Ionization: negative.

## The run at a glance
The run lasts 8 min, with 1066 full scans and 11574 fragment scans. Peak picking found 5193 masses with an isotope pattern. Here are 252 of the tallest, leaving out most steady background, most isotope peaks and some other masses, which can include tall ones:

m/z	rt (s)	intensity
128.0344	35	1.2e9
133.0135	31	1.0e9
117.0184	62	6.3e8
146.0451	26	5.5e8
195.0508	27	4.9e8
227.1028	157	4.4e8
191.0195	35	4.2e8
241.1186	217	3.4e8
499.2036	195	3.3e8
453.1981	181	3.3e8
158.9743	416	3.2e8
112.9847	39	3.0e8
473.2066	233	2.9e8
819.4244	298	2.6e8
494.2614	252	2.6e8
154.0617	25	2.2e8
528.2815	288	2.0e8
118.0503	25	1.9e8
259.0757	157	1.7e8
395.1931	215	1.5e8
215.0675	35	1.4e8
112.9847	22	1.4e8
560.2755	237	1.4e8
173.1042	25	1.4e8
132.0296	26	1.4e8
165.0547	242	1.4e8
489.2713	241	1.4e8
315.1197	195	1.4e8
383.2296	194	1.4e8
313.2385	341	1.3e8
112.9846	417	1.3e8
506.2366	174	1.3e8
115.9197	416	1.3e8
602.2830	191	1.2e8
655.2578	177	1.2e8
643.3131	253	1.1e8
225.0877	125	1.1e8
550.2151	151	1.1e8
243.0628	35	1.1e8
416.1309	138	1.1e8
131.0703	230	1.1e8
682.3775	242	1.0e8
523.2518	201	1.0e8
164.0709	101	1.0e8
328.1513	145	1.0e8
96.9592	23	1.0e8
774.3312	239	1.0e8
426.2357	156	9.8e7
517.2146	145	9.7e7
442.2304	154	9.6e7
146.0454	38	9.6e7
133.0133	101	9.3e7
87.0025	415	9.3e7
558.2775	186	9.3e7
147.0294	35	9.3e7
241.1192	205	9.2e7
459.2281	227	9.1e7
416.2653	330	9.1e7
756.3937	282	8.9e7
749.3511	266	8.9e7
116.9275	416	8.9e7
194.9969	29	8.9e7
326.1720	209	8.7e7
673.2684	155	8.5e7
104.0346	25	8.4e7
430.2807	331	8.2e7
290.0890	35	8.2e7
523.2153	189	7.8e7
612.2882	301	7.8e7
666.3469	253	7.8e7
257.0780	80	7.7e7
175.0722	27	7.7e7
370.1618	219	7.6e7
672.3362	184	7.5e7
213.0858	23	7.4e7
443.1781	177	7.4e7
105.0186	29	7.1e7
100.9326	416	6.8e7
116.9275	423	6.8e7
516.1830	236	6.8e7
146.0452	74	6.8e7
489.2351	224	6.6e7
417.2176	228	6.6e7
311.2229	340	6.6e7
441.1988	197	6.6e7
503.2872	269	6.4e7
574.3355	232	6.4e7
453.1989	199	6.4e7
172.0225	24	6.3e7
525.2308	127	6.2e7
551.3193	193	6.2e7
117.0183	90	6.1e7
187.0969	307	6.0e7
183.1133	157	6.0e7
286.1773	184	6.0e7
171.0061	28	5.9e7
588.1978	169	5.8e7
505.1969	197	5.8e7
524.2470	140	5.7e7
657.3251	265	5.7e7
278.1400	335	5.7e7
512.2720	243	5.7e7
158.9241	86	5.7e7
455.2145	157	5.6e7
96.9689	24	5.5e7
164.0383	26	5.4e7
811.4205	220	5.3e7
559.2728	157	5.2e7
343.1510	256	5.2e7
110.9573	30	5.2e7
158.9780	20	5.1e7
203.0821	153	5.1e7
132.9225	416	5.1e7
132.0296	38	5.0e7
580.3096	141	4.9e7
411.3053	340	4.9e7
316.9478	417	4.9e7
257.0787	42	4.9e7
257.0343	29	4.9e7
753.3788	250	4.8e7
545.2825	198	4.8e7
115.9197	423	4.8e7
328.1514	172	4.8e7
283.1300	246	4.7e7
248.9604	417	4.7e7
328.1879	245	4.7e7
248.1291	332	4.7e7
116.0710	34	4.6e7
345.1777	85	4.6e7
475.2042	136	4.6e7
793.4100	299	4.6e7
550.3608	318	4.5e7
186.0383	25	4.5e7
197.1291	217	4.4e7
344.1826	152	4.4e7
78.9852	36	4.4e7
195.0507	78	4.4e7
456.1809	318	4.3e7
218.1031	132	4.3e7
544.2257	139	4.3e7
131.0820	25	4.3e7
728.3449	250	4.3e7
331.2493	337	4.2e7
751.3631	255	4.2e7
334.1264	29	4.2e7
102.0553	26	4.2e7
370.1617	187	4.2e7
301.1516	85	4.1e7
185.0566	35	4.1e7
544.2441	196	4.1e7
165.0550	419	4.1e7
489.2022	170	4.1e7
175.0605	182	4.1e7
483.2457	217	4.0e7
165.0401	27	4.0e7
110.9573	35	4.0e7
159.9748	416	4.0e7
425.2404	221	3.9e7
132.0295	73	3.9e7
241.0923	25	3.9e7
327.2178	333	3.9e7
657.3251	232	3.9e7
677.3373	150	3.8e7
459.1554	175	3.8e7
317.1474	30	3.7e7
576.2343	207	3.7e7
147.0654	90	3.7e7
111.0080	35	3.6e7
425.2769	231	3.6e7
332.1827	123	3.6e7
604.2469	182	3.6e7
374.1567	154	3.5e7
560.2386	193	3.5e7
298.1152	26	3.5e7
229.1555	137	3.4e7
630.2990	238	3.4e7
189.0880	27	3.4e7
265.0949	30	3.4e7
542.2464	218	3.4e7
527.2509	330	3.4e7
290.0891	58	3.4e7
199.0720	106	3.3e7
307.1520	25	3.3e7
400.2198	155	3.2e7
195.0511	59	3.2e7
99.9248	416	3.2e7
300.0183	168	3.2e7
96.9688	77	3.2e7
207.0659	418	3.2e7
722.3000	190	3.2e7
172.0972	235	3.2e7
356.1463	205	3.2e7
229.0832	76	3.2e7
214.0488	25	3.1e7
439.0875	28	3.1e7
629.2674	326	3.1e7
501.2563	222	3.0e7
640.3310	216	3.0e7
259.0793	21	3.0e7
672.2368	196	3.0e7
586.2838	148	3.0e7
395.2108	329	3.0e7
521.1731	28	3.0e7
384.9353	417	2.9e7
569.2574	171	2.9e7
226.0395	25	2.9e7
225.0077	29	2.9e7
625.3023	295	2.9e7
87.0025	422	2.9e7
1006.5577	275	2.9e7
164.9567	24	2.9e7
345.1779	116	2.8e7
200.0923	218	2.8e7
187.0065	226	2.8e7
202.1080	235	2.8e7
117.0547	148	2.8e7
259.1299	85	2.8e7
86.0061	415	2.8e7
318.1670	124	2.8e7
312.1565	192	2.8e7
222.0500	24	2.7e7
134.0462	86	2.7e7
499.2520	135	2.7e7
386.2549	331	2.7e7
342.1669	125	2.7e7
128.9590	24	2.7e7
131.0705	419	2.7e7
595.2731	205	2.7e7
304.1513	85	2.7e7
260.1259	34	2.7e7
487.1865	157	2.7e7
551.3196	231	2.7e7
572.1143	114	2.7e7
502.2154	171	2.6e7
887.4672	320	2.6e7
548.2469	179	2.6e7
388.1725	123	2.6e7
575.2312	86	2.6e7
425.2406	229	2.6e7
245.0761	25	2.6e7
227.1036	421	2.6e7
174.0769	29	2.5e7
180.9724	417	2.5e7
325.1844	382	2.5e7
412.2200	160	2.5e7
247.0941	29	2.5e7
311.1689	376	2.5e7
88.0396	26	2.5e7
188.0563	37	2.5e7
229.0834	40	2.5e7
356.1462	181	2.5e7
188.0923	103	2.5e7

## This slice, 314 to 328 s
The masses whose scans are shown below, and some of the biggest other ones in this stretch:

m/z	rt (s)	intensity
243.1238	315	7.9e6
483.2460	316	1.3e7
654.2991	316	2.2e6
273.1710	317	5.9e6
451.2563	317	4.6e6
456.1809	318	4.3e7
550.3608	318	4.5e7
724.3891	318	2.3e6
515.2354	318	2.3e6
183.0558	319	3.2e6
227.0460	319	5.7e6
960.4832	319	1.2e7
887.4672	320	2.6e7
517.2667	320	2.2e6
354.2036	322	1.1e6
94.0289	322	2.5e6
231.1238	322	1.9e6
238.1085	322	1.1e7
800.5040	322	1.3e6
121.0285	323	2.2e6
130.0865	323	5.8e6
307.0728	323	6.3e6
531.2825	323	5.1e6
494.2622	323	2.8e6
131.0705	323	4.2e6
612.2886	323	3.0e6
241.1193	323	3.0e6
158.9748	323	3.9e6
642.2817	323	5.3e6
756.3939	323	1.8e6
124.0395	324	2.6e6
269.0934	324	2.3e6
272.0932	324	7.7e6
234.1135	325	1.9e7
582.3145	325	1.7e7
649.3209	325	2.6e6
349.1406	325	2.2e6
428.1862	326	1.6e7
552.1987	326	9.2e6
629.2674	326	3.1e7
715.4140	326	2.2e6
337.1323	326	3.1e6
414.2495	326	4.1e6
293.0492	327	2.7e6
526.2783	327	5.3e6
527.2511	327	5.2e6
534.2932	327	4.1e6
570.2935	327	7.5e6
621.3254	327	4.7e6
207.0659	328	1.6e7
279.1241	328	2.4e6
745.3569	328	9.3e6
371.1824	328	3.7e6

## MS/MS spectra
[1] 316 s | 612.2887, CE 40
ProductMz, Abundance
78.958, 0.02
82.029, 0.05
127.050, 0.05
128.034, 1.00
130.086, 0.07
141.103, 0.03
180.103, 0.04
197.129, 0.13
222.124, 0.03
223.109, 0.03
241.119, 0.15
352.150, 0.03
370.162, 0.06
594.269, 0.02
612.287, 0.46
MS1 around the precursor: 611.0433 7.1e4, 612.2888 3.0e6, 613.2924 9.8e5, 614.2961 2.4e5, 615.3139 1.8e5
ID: C27H42N5O11-; most likely C27H43N5O11 as [M-H]-. No structure assigned. (p = 0.89). Likely class: Polypeptides.
Assigned peaks:
612.287 = C27H42N5O11- precursor
370.162 = C21H24NO5-
241.119 = C11H17N2O4-
197.129 = C10H17N2O2-
130.086 = C6H12NO2-
128.034 = C5H6NO3-
127.050 = C5H7N2O2-
82.029 = C4H4NO-

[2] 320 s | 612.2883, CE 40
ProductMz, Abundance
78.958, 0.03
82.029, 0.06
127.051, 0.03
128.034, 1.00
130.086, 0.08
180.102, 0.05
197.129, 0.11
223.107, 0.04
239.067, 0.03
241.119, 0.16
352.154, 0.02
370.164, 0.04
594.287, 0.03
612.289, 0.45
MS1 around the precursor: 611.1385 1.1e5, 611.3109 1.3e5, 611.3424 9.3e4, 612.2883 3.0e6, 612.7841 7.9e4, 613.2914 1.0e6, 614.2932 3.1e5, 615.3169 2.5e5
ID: C27H42N5O11-; most likely C27H43N5O11 as [M-H]-. No structure assigned. (p = 0.89). Likely class: Polypeptides.
Assigned peaks:
612.289 = C27H42N5O11- precursor
241.119 = C11H17N2O4-
197.129 = C10H17N2O2-
180.102 = C10H14NO2-
130.086 = C6H12NO2-
128.034 = C5H6NO3-
82.029 = C4H4NO-

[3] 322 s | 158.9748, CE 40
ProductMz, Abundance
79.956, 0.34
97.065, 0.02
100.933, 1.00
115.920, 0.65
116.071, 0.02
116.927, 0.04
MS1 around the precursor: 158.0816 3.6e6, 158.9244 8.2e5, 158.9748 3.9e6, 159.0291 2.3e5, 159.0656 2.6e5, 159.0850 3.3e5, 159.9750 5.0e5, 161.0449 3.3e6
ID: Reads as inorganic or metal-containing ion. (p = 0.80)

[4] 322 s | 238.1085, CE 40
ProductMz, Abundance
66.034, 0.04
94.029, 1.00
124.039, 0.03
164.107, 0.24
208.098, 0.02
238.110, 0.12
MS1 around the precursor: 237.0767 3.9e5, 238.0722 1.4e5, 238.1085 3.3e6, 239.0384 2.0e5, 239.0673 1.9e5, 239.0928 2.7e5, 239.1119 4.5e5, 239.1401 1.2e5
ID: C12H16NO4-; most likely C12H17NO4 as [M-H]-. No structure assigned. (p = 0.99).
Assigned peaks:
164.107 = C10H14NO- (loss of C2H2O3)
94.029 = C5H4NO-
66.034 = C4H4N-
Structure candidates for C12H17NO4 [M-H]-, most likely first:
1-(5-carboxypentyl)pyrraline, O=Cc1ccc(CO)n1CCCCCC(=O)O 0.17
2-[2-formyl-5-(hydroxymethyl)pyrrol-1-yl]hexanoic acid, CCCCC(C(=O)O)n1c(C=O)ccc1CO 0.06
CC(C)CC(C(=O)O)n1c(C=O)ccc1CO (in silico) 0.05
not listed 0.72

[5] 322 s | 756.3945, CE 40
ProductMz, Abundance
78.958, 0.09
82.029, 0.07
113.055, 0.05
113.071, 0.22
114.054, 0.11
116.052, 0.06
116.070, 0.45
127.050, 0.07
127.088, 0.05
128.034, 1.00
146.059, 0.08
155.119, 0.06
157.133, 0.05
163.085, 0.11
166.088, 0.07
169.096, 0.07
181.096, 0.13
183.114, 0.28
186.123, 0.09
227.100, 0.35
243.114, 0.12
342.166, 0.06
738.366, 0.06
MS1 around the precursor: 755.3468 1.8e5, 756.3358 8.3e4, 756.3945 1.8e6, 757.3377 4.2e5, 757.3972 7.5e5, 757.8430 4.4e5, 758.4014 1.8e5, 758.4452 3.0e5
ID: C37H54N7O10-; most likely C37H55N7O10 as [M-H]-. No structure assigned. (p = 0.87).
Assigned peaks:
243.114 = C19H15-
186.123 = C8H16N3O2-
183.114 = C9H15N2O2-
181.096 = C9H13N2O2-
169.096 = C8H13N2O2-
157.133 = C8H17N2O-
155.119 = C8H15N2O-
146.059 = C9H8NO-
128.034 = C5H6NO3-
127.088 = C6H11N2O-
127.050 = C5H7N2O2-
116.070 = C5H10NO2-
114.054 = C5H8NO2-
113.071 = C5H9N2O-
82.029 = C4H4NO-

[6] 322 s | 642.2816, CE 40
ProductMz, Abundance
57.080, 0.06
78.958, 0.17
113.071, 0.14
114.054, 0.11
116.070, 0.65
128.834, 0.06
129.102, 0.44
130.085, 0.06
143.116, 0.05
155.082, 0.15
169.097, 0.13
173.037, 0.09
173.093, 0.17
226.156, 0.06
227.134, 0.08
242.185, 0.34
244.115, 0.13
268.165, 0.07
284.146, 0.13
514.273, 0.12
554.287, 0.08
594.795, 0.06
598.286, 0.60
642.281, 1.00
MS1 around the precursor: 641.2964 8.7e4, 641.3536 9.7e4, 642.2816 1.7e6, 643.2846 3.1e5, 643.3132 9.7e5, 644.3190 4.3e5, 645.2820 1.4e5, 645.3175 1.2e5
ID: Losses from the precursor: CO2 to 598.286. Fragments with one fitting formula: 116.070 C5H10NO2-, 113.071 C5H9N2O-. Candidate ion formulas, none certain: C24H44N5O15- 0.10. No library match.

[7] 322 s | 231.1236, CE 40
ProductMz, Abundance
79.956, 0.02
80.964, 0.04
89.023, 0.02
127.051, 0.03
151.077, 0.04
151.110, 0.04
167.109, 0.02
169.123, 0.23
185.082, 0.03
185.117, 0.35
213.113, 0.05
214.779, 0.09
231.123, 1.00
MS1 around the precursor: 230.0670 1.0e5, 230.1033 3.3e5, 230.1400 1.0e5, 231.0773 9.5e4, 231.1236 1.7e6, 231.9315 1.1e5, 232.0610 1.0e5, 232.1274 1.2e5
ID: Losses from the precursor: H2O to 213.113, CH2O2 to 185.117. Candidate ion formulas, none certain: C11H19O5- 0.88. If C11H19O5-: assigned product ions: 213.113 C11H17O4-, 185.117 C10H17O3-, 169.123 C10H17O2-, 89.023 C3H5O3-. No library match.

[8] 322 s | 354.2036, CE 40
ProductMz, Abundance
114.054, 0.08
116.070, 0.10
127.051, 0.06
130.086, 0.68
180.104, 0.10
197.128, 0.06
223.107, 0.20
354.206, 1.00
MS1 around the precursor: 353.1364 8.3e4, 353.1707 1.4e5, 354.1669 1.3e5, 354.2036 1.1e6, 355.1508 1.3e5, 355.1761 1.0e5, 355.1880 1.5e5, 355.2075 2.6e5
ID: Candidate ion formulas, none certain: C17H28N3O5- 0.65. The first would be C17H29N3O5 as [M-H]-. If C17H28N3O5-: fragment formulas: 223.107 C11H15N2O3-, 197.128 C10H17N2O2-, 130.086 C6H12NO2-, 127.051 C5H7N2O2-, 116.070 C5H10NO2-, 114.054 C5H8NO2-. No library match.

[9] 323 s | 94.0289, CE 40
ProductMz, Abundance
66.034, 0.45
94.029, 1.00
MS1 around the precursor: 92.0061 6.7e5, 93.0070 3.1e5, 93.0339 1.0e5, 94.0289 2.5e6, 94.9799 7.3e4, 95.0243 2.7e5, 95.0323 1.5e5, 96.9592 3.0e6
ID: Appears at about the same time as scan 4, which has this ion among its fragments, so it may be a piece formed before the scan. Going by this scan only: Ion formula probably C5H4NO-. Possibly formed in the source. (p = 0.71).
Assigned peaks:
94.029 = C5H4NO- precursor
66.034 = C4H4N- (loss of CO)

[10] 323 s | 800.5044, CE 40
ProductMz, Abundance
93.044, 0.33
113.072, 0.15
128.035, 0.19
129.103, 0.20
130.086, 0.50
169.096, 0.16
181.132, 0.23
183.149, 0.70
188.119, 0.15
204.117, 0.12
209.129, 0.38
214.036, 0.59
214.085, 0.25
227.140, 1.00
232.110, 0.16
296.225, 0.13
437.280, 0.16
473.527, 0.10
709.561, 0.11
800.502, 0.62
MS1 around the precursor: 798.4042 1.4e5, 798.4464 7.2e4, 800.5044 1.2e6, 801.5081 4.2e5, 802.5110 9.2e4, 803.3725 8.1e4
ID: Fragments with one fitting formula: 128.035 C5H6NO3-, 113.072 C5H9N2O-. No confident formula. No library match.

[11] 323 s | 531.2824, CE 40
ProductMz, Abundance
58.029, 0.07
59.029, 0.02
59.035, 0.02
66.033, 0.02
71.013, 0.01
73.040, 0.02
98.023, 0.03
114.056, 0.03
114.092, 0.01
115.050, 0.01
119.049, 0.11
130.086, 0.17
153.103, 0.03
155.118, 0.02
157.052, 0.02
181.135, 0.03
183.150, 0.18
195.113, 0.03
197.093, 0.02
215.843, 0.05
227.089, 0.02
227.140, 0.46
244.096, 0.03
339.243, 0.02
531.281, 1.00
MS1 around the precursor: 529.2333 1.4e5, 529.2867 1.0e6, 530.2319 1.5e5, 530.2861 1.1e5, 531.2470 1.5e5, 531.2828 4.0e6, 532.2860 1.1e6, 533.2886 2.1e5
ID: Fragments with one fitting formula: 114.056 C5H8NO2-, 73.040 C2H5N2O-, 58.029 C2H4NO-. Candidate ion formulas, none certain: C25H44N2O8P- 0.26. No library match.

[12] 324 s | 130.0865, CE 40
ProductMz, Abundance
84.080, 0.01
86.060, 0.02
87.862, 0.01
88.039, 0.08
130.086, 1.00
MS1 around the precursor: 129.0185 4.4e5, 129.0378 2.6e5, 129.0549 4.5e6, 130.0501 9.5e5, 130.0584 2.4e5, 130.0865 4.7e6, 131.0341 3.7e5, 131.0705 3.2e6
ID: The ion is C6H12NO2-. (p = 1.00). Likely class: Carboxylic acids and derivatives.
Assigned peaks:
130.086 = C6H12NO2- precursor
88.039 = C3H6NO2- (loss of C3H6)
86.060 = C4H8NO- (loss of C2H4O)
84.080 = C5H10N- (loss of CH2O2)

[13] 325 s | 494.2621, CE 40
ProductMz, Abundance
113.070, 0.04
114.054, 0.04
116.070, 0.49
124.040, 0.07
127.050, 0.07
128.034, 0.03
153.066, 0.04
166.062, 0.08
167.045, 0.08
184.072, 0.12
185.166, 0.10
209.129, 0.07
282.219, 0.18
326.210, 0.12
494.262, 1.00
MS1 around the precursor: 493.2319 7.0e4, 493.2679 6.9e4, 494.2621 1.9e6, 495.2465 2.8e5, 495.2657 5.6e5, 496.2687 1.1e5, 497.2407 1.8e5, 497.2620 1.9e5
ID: C23H36N5O7-; most likely C23H37N5O7 as [M-H]-. No structure assigned. (p = 0.97). Likely class: Polypeptides.
Assigned peaks:
494.262 = C23H36N5O7- precursor
326.210 = C21H28NO2-
282.219 = C20H28N-
209.129 = C11H17N2O2-
185.166 = C10H21N2O-
184.072 = C7H10N3O3-
167.045 = C7H7N2O3-
153.066 = C7H9N2O2-
128.034 = C5H6NO3-
127.050 = C5H7N2O2-
124.040 = C6H6NO2-
116.070 = C5H10NO2-
114.054 = C5H8NO2-

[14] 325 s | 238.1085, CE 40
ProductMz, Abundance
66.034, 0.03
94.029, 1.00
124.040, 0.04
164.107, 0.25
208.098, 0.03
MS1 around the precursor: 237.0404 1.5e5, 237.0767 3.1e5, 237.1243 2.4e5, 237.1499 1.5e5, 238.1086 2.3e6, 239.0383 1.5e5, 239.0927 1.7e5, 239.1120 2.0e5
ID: C12H16NO4-; most likely C12H17NO4 as [M-H]-. No structure assigned. (p = 0.99).
Assigned peaks:
164.107 = C10H14NO- (loss of C2H2O3)
94.029 = C5H4NO-
Structure candidates for C12H17NO4 [M-H]-, most likely first:
1-(5-carboxypentyl)pyrraline, O=Cc1ccc(CO)n1CCCCCC(=O)O 0.17
2-[2-formyl-5-(hydroxymethyl)pyrrol-1-yl]hexanoic acid, CCCCC(C(=O)O)n1c(C=O)ccc1CO 0.06
CC(C)CC(C(=O)O)n1c(C=O)ccc1CO (in silico) 0.05
not listed 0.72

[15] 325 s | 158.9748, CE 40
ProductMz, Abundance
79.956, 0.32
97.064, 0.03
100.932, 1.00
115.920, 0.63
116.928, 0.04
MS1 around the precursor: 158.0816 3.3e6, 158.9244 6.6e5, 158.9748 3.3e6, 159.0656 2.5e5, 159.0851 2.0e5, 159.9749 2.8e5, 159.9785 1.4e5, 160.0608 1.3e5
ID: Reads as inorganic or metal-containing ion. A better scan would help confirm this. (p = 0.78)

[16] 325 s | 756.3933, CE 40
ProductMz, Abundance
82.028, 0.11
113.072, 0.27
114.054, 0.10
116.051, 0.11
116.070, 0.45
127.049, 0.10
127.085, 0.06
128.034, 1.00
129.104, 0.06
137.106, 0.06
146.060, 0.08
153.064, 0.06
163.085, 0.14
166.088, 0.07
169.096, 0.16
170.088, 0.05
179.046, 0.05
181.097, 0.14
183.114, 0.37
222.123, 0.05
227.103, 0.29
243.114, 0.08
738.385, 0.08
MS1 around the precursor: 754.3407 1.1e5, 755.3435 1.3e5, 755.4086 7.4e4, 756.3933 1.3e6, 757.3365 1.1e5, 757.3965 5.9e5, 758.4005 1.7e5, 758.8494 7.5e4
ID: C37H54N7O10-; most likely C37H55N7O10 as [M-H]-. No structure assigned. (p = 0.87).
Assigned peaks:
222.123 = C11H16N3O2-
183.114 = C9H15N2O2-
181.097 = C9H13N2O2-
179.046 = C8H7N2O3-
169.096 = C8H13N2O2-
163.085 = C9H11N2O-
146.060 = C9H8NO-
128.034 = C5H6NO3-
116.070 = C5H10NO2-
114.054 = C5H8NO2-
113.072 = C5H9N2O-
82.028 = C4H4NO-

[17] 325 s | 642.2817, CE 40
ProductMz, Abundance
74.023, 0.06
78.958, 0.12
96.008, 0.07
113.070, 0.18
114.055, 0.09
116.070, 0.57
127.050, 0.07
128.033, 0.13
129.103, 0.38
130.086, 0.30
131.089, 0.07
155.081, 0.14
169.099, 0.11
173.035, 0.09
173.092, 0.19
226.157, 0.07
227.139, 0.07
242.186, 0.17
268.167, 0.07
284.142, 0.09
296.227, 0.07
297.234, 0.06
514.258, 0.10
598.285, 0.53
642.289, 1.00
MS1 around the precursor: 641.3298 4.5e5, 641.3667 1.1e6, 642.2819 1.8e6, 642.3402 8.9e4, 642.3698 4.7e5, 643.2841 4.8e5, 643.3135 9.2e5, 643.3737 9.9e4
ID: Losses from the precursor: CO2 to 598.285. Fragments with one fitting formula: 116.070 C5H10NO2-, 96.008 C4H2NO2-, 74.023 C2H4NO2-. No confident formula. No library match.

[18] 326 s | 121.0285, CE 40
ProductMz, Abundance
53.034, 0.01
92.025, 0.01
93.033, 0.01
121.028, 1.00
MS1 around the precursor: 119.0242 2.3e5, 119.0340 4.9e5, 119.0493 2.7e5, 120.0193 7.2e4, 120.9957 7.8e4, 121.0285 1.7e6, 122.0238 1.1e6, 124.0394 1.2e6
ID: Ion formula probably C7H5O2-. (p = 0.54).
Assigned peaks:
121.028 = C7H5O2- precursor
93.033 = C6H5O- (loss of CO)
Structure candidates for C7H6O2 [M-H]-, most likely first:
4-hydroxybenzaldehyde, O=Cc1ccc(O)cc1 0.36
2-Hydroxybenzaldehyde, O=Cc1ccccc1O 0.04
not listed 0.60

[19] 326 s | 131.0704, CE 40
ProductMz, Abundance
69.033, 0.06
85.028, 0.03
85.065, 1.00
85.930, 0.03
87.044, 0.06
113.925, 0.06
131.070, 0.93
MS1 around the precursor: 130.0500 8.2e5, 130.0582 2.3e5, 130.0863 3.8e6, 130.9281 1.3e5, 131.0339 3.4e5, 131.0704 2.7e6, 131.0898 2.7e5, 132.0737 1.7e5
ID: The ion is C6H11O3-. (p = 1.00).
Assigned peaks:
131.070 = C6H11O3- precursor
87.044 = C4H7O2- (loss of C2H4O)
85.065 = C5H9O- (loss of CH2O2)
69.033 = C4H5O- (loss of C2H6O2)

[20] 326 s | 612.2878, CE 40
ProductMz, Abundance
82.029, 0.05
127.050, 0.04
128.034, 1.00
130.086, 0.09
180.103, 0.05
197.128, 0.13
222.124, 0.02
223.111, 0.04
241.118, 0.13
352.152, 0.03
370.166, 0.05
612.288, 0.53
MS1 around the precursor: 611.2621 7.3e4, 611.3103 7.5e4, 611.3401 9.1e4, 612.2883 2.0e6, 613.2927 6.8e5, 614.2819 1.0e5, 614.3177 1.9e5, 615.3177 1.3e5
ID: C27H42N5O11-; most likely C27H43N5O11 as [M-H]-. No structure assigned. (p = 0.89). Likely class: Polypeptides.
Assigned peaks:
612.288 = C27H42N5O11- precursor
241.118 = C11H17N2O4-
197.128 = C10H17N2O2-
180.103 = C10H14NO2-
130.086 = C6H12NO2-
128.034 = C5H6NO3-
82.029 = C4H4NO-

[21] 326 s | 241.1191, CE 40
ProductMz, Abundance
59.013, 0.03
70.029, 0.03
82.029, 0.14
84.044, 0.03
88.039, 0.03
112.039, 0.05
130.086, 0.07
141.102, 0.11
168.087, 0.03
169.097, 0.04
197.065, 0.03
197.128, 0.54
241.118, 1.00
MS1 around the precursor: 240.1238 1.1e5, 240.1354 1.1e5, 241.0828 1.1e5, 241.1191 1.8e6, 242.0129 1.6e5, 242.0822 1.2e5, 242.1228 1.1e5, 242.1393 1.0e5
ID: C11H17N2O4-; most likely C11H18N2O4 as [M-H]-. No structure assigned. (p = 0.98). Likely class: Carboxylic acids and derivatives.
Assigned peaks:
241.118 = C11H17N2O4- precursor
197.128 = C10H17N2O2- (loss of CO2)
169.097 = C8H13N2O2- (loss of C3H4O2)
141.102 = C7H13N2O-
130.086 = C6H12NO2-
112.039 = C5H6NO2-
88.039 = C3H6NO2-
84.044 = C4H6NO-
82.029 = C4H4NO-
70.029 = C3H4NO-
59.013 = C2H3O2-
Structure candidates for C11H18N2O4 [M-H]-, most likely first:
Pyroglutamylleucine, CC(C)CC(NC(=O)C1CCC(=O)N1)C(=O)O 0.41
PyroglutamylIsoleucine, CCC(C)C(NC(=O)C1CCC(=O)N1)C(=O)O 0.28
2-[(5-oxopyrrolidine-2-carbonyl)amino]hexanoic acid, CCCCC(NC(=O)C1CCC(=O)N1)C(=O)O 0.05
not listed 0.26

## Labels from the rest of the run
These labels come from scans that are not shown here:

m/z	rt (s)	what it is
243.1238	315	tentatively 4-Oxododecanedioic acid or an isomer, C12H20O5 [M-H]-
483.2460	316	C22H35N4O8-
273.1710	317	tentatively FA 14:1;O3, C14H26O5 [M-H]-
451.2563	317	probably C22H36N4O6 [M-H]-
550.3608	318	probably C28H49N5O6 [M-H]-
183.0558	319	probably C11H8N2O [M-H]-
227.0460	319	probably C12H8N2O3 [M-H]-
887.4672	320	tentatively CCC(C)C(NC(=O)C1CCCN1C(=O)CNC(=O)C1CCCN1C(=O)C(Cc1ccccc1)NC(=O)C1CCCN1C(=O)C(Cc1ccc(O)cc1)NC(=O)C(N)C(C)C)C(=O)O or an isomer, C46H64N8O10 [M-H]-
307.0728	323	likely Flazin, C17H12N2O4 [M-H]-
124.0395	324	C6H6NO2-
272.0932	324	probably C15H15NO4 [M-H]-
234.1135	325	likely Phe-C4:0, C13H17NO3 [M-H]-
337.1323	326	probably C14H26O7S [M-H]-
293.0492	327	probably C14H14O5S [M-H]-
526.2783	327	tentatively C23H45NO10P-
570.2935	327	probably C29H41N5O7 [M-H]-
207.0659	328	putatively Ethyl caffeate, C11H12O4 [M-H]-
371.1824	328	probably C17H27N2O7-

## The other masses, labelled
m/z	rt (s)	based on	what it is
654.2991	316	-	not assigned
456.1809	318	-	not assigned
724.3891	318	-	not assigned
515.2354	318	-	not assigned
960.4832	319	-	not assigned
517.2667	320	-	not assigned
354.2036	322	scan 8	not assigned
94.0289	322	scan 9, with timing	C5H4NO-, probably an in-source fragment of the molecule that gives 238.1085 (C12H17NO4)
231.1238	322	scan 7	not assigned
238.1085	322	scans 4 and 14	probably C12H17NO4 [M-H]-
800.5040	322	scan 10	not assigned
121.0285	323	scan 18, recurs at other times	tentatively C7H5O2- (perhaps background, or a peak's tail)
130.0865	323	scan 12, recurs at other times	C6H12NO2- (perhaps background, or a peak's tail)
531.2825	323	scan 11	not assigned
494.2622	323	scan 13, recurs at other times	probably C23H37N5O7 [M-H]- (perhaps background, or a peak's tail)
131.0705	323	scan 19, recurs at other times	C6H11O3- (perhaps background, or a peak's tail)
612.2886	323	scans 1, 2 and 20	probably C27H43N5O11 [M-H]-
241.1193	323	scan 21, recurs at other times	probably C11H18N2O4 [M-H]- (perhaps background, or a peak's tail)
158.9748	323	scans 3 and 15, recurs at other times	probably an inorganic or metal-containing ion (perhaps background, or a peak's tail)
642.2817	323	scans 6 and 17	not assigned
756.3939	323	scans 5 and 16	probably C37H55N7O10 [M-H]-
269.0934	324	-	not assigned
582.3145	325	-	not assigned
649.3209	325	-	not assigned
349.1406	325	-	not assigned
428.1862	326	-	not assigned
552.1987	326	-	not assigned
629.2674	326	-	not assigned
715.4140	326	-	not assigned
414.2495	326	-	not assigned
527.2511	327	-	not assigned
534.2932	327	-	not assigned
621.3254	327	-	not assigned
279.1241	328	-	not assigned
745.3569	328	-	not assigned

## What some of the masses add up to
- At 322 s, 2 masses probably come from one molecule, C12H17NO4: 238.1085 [M-H]- and 94.0289 fragment.